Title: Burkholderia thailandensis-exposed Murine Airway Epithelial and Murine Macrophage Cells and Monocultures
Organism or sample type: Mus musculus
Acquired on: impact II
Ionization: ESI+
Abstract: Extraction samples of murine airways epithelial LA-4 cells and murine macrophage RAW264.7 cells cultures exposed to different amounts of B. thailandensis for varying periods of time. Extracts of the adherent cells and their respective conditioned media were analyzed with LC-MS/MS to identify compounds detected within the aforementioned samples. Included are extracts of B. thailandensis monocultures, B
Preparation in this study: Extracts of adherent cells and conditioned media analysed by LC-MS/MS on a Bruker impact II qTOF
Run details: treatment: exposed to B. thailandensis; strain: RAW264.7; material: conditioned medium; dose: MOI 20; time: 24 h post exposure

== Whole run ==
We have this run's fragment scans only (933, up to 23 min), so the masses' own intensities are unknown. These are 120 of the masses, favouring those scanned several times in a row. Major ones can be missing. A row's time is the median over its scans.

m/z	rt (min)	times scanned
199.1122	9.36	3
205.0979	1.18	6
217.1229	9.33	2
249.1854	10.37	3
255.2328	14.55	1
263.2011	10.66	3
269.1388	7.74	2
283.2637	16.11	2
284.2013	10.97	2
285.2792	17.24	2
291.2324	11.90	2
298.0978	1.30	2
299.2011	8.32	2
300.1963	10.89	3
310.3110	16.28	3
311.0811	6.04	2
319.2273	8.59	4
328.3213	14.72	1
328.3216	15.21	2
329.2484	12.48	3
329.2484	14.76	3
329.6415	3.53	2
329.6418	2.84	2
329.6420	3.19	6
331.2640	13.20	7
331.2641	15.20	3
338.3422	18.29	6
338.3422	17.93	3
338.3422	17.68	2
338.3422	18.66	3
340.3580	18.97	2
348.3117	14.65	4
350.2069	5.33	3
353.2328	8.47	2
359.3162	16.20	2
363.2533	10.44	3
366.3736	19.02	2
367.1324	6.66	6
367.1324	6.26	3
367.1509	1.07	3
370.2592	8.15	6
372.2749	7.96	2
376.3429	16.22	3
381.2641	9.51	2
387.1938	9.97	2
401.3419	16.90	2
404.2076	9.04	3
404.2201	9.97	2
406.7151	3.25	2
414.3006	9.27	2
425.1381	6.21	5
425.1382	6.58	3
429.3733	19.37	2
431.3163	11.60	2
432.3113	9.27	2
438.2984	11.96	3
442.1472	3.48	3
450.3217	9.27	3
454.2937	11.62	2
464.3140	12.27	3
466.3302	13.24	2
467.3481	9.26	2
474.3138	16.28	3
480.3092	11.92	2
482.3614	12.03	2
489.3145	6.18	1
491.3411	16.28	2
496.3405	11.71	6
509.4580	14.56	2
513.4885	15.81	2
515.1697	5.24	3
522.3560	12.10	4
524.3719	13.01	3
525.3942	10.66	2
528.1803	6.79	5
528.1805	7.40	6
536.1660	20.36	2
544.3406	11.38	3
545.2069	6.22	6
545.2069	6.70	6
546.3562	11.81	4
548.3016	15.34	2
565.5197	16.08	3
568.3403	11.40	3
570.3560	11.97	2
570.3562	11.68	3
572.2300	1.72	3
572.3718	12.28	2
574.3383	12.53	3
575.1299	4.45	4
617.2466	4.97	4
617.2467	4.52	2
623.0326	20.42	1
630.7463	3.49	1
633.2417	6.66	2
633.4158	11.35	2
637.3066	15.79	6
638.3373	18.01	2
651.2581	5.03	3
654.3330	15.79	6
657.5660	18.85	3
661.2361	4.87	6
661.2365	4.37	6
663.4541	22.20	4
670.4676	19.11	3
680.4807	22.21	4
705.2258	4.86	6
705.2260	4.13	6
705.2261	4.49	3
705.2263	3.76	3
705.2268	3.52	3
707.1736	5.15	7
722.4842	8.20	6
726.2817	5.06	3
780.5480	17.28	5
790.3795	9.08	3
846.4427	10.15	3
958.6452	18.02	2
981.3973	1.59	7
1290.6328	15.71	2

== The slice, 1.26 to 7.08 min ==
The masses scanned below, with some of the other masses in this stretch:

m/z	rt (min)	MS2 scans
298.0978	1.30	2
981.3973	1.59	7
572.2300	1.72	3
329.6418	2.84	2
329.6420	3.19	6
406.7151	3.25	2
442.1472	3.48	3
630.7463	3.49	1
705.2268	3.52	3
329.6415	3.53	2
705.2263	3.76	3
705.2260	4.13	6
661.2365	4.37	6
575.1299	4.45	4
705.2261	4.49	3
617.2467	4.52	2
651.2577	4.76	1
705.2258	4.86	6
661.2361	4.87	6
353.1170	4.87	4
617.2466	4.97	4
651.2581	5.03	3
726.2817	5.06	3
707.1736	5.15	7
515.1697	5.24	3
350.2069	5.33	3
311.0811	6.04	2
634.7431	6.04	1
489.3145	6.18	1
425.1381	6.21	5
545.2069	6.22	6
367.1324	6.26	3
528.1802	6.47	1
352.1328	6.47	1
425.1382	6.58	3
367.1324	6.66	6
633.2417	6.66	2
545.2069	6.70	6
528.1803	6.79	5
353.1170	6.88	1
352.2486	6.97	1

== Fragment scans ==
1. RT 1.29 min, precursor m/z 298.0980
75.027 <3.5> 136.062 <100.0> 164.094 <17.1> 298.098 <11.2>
5'-methylthioadenosine, CSCC1OC(n2cnc3c(N)ncnc32)C(O)C1O; C11H15N5O3S, [M+H]+. No standard was run. (p = 0.93). Class: 5'-deoxyribonucleosides.
Peak assignments: 136.062: C5H6N5+ protonated adenine | 164.094: C7H10N5+ | 298.098: C11H16N5O3S+ precursor
Possible structures for C11H15N5O3S [M+H]+ (probability): 5'-methylthioadenosine, CSCC1OC(n2cnc3c(N)ncnc32)C(O)C1O 0.93 | other 0.07

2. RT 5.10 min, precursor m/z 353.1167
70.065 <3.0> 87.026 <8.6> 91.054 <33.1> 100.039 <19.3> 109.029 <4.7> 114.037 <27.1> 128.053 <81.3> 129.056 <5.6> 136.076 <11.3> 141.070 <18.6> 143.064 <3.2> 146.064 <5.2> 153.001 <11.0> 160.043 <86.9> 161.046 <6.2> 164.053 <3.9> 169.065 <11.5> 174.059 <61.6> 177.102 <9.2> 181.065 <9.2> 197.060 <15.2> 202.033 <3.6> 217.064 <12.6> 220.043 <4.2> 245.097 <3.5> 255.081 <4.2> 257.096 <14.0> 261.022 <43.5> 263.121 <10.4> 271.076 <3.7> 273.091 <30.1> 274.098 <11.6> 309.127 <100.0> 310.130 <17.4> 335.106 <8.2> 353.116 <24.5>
C16H21N2O5S+; most likely C16H20N2O5S as [M+H]+. No structure assigned. (p = 0.92).
Peak assignments: 87.026: C4H7S+ | 91.054: C7H7+ | 100.039: C4H6NO2+ | 109.029: C6H5O2+ | 114.037: C5H8NS+ | 128.053: C6H10NS+ | 136.076: C8H10NO+ | 141.070: C11H9+ | 146.064: C6H12NOS+ | 153.001: C7H5O2S+ | 160.043: C6H10NO2S+ | 174.059: C7H12NO2S+ | 177.102: C10H13N2O+ | 217.064: C8H13N2O3S+ | 220.043: C11H10NO2S+ | 255.081: C11H15N2O3S+ loss of C5H6O2 | 257.096: C11H17N2O3S+ loss of C5H4O2 | 261.022: C13H9O4S+ | 263.121: C14H19N2OS+ loss of C2H2O4 | 273.091: C11H17N2O4S+ loss of C5H4O | 274.098: C11H18N2O4S+• | 309.127: C15H21N2O3S+ loss of CO2 | 335.106: C16H19N2O4S+ loss of H2O | 353.116: C16H21N2O5S+ precursor
Possible structures for C16H20N2O5S [M+H]+ (probability): Benzylpenicilloic acid, CC1(C)SC(C(NC(=O)Cc2ccccc2)C(=O)O)NC1C(=O)O 0.47 | CC1(C)C(C(=O)O)N2C(=O)C(NC(=O)Cc3ccccc3)C2[SH]1O 0.13 | CC1(C)SCC(NC(=O)OCc2ccccc2)C(=O)NC1C(=O)O 0.04 | other 0.36

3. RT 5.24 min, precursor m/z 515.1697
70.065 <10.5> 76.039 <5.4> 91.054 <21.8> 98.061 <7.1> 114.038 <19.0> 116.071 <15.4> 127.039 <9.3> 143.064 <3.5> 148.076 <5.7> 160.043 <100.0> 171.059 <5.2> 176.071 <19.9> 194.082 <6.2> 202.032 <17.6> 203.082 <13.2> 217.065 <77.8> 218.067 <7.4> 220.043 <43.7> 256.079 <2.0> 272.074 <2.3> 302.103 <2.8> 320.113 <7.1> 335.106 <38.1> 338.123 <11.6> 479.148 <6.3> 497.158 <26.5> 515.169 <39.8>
Ion formula probably C22H31N2O10S+. (p = 0.64).
Peak assignments: 70.065: C4H8N+ | 76.039: C2H6NO2+ | 91.054: C7H7+ | 98.061: C5H8NO+ | 114.038: C5H8NS+ | 116.071: C5H10NO2+ | 127.039: C6H7O3+ | 148.076: C9H10NO+ | 160.043: C6H10NO2S+ | 171.059: C7H11N2OS+ | 176.071: C10H10NO2+ | 194.082: C10H12NO3+ | 202.032: C11H8NOS+ | 203.082: C11H11N2O2+ | 220.043: C11H10NO2S+ | 320.113: C16H18NO6+ | 335.106: C16H19N2O4S+ | 479.148: C22H27N2O8S+ loss of 2 H2O | 515.169: C22H31N2O10S+ precursor

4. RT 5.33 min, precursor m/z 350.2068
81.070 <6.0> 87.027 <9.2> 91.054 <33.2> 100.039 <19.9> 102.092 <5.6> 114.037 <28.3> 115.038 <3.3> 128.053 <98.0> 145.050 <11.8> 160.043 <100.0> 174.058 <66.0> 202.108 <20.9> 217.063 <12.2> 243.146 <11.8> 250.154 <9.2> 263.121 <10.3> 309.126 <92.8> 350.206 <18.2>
Low-mass fragments fit 102.092 C5H12NO+, 100.039 C4H6NO2+, 91.054 C7H7+, 81.070 C6H9+. Commonly read as 91.054 (benzyl or tropylium), though other structures fit.

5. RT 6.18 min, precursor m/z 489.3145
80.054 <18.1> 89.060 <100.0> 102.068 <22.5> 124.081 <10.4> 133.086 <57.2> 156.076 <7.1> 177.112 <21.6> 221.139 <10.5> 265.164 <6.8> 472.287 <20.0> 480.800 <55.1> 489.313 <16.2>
Mass differences fit NH3 to 472.287. Low-mass fragments fit 89.060 C4H9O2+. Commonly read as 89.060 (polyethylene glycol unit), though other structures fit.

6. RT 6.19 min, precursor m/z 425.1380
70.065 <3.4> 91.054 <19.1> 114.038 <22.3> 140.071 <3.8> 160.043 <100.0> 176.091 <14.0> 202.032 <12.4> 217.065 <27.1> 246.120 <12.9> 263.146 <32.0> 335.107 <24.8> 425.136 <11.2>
Tentatively Furbucillin, CC(C)CC(OC(=O)c1ccco1)C(=O)NC1C(=O)N2C1SC(C)(C)C2C(=O)O or a related isomer (C19H24N2O7S, [M+H]+). A better scan would help confirm this. (p = 0.64).
Peak assignments: 91.054: C7H7+ | 114.038: C5H8NS+ | 160.043: C6H10NO2S+ | 202.032: C11H8NOS+ | 246.120: C14H18N2S+• | 263.146: C16H23OS+ | 335.107: C16H19N2O4S+ loss of C3H6O3 | 425.136: C19H25N2O7S+ precursor

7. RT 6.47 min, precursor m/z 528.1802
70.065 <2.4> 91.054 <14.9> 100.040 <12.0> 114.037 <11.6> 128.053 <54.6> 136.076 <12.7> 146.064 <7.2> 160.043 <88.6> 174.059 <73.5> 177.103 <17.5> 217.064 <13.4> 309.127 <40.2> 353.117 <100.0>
C26H30N3O7S+; most likely C26H29N3O7S as [M+H]+. No structure assigned. (p = 0.95).
Peak assignments: 91.054: C7H7+ | 100.040: C4H6NO2+ | 114.037: C5H8NS+ | 128.053: C6H10NS+ | 136.076: C8H10NO+ | 146.064: C6H12NOS+ | 160.043: C6H10NO2S+ | 174.059: C7H12NO2S+ | 177.103: C10H13N2O+ | 217.064: C8H13N2O3S+ | 353.117: C16H21N2O5S+
Possible structures for C26H29N3O7S [M+H]+ (probability): CC1(C)SC(C(NC(=O)Cc2ccccc2)C(=O)O)N(C(=O)CNC(=O)Cc2ccccc2)C1C(=O)O 0.19 | other 0.81

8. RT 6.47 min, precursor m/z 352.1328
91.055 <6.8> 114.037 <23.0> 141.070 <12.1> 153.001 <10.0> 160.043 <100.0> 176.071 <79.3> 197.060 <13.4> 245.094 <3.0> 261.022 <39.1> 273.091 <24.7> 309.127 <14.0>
Tentatively Penicillin G, CC1(C)SC2C(NC(=O)Cc3ccccc3)C(=O)N2C1C(=O)O or a related isomer (C16H18N2O4S, [M+NH4]+). (p = 0.62). Class: Peptidomimetics.
Peak assignments: 91.055: C7H7+ | 114.037: C5H8NS+ | 141.070: C11H9+ | 153.001: C7H5O2S+ | 160.043: C6H10NO2S+ | 176.071: C10H10NO2+ | 273.091: C11H17N2O4S+ loss of C5H5N | 309.127: C15H21N2O3S+ loss of HNCO

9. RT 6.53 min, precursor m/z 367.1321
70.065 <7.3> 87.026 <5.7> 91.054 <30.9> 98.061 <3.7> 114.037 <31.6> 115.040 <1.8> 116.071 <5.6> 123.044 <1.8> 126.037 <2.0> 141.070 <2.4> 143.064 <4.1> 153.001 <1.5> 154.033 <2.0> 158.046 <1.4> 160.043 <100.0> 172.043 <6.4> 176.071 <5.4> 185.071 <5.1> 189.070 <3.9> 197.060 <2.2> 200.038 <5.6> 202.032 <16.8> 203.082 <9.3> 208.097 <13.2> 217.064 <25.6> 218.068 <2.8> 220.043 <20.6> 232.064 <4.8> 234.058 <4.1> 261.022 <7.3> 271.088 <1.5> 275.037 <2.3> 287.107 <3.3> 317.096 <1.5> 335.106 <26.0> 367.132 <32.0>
[M+H]+ of C17H22N2O5S; best candidate, uncertain: COC(=O)C(NC(=O)Cc1ccccc1)C1NC(C(=O)O)C(C)(C)S1. (p = 0.66).
Peak assignments: 70.065: C4H8N+ | 87.026: C4H7S+ | 91.054: C7H7+ | 114.037: C5H8NS+ | 116.071: C5H10NO2+ | 143.064: C6H11N2S+ | 160.043: C6H10NO2S+ | 172.043: C7H10NO2S+ | 176.071: C10H10NO2+ | 185.071: C11H9N2O+ | 200.038: C8H10NO3S+ | 202.032: C11H8NOS+ | 203.082: C11H11N2O2+ | 208.097: C11H14NO3+ | 220.043: C11H10NO2S+ | 232.064: C9H14NO4S+ | 234.058: C12H12NO2S+ | 335.106: C16H19N2O4S+ loss of CH4O | 367.132: C17H23N2O5S+ precursor
Possible structures for C17H22N2O5S [M+H]+ (probability): COC(=O)C(NC(=O)Cc1ccccc1)C1NC(C(=O)O)C(C)(C)S1 0.66 | other 0.34

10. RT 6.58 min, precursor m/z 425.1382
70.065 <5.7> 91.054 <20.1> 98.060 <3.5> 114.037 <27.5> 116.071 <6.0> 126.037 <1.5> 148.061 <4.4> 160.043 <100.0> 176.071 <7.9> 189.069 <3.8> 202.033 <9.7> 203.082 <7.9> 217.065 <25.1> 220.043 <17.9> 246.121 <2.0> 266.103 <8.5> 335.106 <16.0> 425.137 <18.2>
Tentatively Furbucillin, CC(C)CC(OC(=O)c1ccco1)C(=O)NC1C(=O)N2C1SC(C)(C)C2C(=O)O or a related isomer (C19H24N2O7S, [M+H]+). A better scan would help confirm this. (p = 0.64).
Peak assignments: 70.065: C4H8N+ | 91.054: C7H7+ | 114.037: C5H8NS+ | 116.071: C5H10NO2+ | 148.061: C5H10NO4+ | 160.043: C6H10NO2S+ | 176.071: C10H10NO2+ | 202.033: C11H8NOS+ | 203.082: C11H11N2O2+ | 220.043: C11H10NO2S+ | 266.103: C13H16NO5+ | 335.106: C16H19N2O4S+ loss of C3H6O3 | 425.137: C19H25N2O7S+ precursor

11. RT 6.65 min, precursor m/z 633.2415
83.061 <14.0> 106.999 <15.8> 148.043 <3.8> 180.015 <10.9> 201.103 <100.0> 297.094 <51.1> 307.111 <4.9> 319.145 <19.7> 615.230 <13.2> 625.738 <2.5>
Mass differences fit H2O to 615.230. Low-mass fragments fit 83.061 C4H7N2+.

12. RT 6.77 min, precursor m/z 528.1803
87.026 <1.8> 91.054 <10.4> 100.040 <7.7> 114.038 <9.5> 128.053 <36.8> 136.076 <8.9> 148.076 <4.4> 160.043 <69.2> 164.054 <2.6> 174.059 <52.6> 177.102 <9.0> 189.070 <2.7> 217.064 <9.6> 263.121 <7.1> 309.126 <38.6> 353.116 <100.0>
C26H30N3O7S+; most likely C26H29N3O7S as [M+H]+. No structure assigned. (p = 0.95). Class: Peptidomimetics.
Peak assignments: 91.054: C7H7+ | 100.040: C4H6NO2+ | 114.038: C5H8NS+ | 128.053: C6H10NS+ | 136.076: C8H10NO+ | 148.076: C9H10NO+ | 160.043: C6H10NO2S+ | 174.059: C7H12NO2S+ | 177.102: C10H13N2O+ | 217.064: C8H13N2O3S+ | 263.121: C14H19N2OS+ | 309.126: C15H21N2O3S+ | 353.116: C16H21N2O5S+
Possible structures for C26H29N3O7S [M+H]+ (probability): CC1(C)SC(C(NC(=O)Cc2ccccc2)C(=O)O)N(C(=O)CNC(=O)Cc2ccccc2)C1C(=O)O 0.19 | other 0.81

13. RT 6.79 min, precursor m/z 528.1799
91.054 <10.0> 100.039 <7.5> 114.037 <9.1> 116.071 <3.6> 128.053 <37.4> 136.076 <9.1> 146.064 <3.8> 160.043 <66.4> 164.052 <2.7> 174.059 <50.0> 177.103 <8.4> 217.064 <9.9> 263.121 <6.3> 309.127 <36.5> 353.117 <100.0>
C26H30N3O7S+; most likely C26H29N3O7S as [M+H]+. No structure assigned. (p = 0.95).
Peak assignments: 91.054: C7H7+ | 100.039: C4H6NO2+ | 114.037: C5H8NS+ | 128.053: C6H10NS+ | 136.076: C8H10NO+ | 160.043: C6H10NO2S+ | 174.059: C7H12NO2S+ | 177.103: C10H13N2O+ | 263.121: C14H19N2OS+ | 309.127: C15H21N2O3S+
Possible structures for C26H29N3O7S [M+H]+ (probability): CC1(C)SC(C(NC(=O)Cc2ccccc2)C(=O)O)N(C(=O)CNC(=O)Cc2ccccc2)C1C(=O)O 0.19 | other 0.81

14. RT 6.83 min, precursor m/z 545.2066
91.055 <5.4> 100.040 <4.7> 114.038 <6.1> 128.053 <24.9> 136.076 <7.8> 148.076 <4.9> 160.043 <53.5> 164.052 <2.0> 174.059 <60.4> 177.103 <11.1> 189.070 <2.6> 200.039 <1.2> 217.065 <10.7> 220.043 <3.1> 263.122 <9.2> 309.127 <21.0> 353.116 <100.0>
Ion formula probably C26H33N4O7S+. Another ion of the same compound would help confirm this. (p = 0.73).
Peak assignments: 91.055: C7H7+ | 100.040: C4H6NO2+ | 114.038: C5H8NS+ | 128.053: C6H10NS+ | 136.076: C8H10NO+ | 148.076: C9H10NO+ | 160.043: C6H10NO2S+ | 174.059: C7H12NO2S+ | 177.103: C10H13N2O+ | 263.122: C14H19N2OS+ | 353.116: C16H21N2O5S+

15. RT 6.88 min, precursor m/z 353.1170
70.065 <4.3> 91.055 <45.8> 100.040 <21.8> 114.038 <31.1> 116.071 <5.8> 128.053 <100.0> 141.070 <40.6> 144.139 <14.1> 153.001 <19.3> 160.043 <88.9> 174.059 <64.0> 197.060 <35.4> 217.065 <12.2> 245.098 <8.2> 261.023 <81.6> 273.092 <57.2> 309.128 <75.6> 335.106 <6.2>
C16H21N2O5S+; most likely C16H20N2O5S as [M+H]+. No structure assigned. (p = 0.91). Class: Carboxylic acids and derivatives.
Peak assignments: 70.065: C4H8N+ | 91.055: C7H7+ | 100.040: C4H6NO2+ | 114.038: C5H8NS+ | 116.071: C5H10NO2+ | 128.053: C6H10NS+ | 141.070: C11H9+ | 153.001: C7H5O2S+ | 160.043: C6H10NO2S+ | 174.059: C7H12NO2S+ | 217.065: C8H13N2O3S+ | 261.023: C13H9O4S+ | 273.092: C11H17N2O4S+ loss of C5H4O | 309.128: C15H21N2O3S+ loss of CO2 | 335.106: C16H19N2O4S+ loss of H2O
Possible structures for C16H20N2O5S [M+H]+ (probability): Benzylpenicilloic acid, CC1(C)SC(C(NC(=O)Cc2ccccc2)C(=O)O)NC1C(=O)O 0.47 | CC1(C)C(C(=O)O)N2C(=O)C(NC(=O)Cc3ccccc3)C2[SH]1O 0.13 | CC1(C)SCC(NC(=O)OCc2ccccc2)C(=O)NC1C(=O)O 0.04 | other 0.36

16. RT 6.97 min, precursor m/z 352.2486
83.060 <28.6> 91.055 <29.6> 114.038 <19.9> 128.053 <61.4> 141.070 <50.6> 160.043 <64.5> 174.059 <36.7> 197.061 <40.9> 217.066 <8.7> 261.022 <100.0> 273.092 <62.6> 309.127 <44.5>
Ion formula probably C20H34NO4+. This spectrum alone may not be enough to confirm it. Much of the strong signal is not assigned to this ion.

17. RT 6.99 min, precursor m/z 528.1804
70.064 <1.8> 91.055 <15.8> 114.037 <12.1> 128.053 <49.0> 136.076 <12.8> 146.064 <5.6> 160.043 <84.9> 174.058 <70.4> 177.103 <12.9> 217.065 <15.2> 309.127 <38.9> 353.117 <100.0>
C26H30N3O7S+; most likely C26H29N3O7S as [M+H]+. No structure assigned. (p = 0.95).
Peak assignments: 91.055: C7H7+ | 114.037: C5H8NS+ | 128.053: C6H10NS+ | 136.076: C8H10NO+ | 146.064: C6H12NOS+ | 160.043: C6H10NO2S+ | 174.058: C7H12NO2S+ | 177.103: C10H13N2O+ | 353.117: C16H21N2O5S+
Possible structures for C26H29N3O7S [M+H]+ (probability): CC1(C)SC(C(NC(=O)Cc2ccccc2)C(=O)O)N(C(=O)CNC(=O)Cc2ccccc2)C1C(=O)O 0.19 | other 0.81

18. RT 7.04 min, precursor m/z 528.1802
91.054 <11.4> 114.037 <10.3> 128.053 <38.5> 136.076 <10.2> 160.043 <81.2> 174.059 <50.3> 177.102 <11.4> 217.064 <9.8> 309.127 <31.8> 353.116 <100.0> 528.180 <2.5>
C26H30N3O7S+; most likely C26H29N3O7S as [M+H]+. No structure assigned. (p = 0.95).
Peak assignments: 91.054: C7H7+ | 114.037: C5H8NS+ | 128.053: C6H10NS+ | 136.076: C8H10NO+ | 160.043: C6H10NO2S+ | 174.059: C7H12NO2S+ | 177.102: C10H13N2O+ | 217.064: C8H13N2O3S+ | 309.127: C15H21N2O3S+ | 353.116: C16H21N2O5S+ | 528.180: C26H30N3O7S+ precursor
Possible structures for C26H29N3O7S [M+H]+ (probability): CC1(C)SC(C(NC(=O)Cc2ccccc2)C(=O)O)N(C(=O)CNC(=O)Cc2ccccc2)C1C(=O)O 0.19 | other 0.81

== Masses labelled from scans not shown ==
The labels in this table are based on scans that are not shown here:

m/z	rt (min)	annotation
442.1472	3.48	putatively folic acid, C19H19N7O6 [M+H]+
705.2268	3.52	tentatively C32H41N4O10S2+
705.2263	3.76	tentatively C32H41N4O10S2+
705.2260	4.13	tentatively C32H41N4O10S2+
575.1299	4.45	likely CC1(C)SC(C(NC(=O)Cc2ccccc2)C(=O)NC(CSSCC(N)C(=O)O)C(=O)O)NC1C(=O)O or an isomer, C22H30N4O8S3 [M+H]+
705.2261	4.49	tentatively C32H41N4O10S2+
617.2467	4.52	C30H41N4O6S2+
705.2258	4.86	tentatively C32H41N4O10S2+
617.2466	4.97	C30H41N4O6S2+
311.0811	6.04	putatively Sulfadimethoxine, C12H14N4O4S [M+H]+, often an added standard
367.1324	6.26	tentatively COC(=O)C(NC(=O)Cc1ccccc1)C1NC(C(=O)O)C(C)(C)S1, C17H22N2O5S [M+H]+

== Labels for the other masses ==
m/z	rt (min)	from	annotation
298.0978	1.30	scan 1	5'-methylthioadenosine, C11H15N5O3S [M+H]+
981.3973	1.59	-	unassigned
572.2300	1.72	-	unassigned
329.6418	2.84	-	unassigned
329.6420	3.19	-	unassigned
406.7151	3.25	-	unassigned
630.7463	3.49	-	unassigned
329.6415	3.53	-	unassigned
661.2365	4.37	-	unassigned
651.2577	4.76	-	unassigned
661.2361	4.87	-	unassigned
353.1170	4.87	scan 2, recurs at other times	probably C16H20N2O5S [M+H]+ (perhaps background, or a peak's tail)
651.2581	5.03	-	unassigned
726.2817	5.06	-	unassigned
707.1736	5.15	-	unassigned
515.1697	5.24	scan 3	tentatively C22H31N2O10S+
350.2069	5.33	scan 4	unassigned
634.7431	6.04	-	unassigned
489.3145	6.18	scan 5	unassigned
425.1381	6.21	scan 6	tentatively Furbucillin or an isomer, C19H24N2O7S [M+H]+
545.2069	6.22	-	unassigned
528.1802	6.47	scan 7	probably C26H29N3O7S [M+H]+
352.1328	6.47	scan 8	tentatively Penicillin G or an isomer, C16H18N2O4S [M+NH4]+
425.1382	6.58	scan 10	tentatively Furbucillin or an isomer, C19H24N2O7S [M+H]+
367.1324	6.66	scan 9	tentatively COC(=O)C(NC(=O)Cc1ccccc1)C1NC(C(=O)O)C(C)(C)S1, C17H22N2O5S [M+H]+
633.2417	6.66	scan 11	unassigned
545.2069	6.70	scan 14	tentatively C26H33N4O7S+
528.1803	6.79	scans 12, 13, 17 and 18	probably C26H29N3O7S [M+H]+
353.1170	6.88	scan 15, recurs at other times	probably C16H20N2O5S [M+H]+ (perhaps background, or a peak's tail)
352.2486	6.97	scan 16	tentatively C20H34NO4+ (the spectrum may be mixed)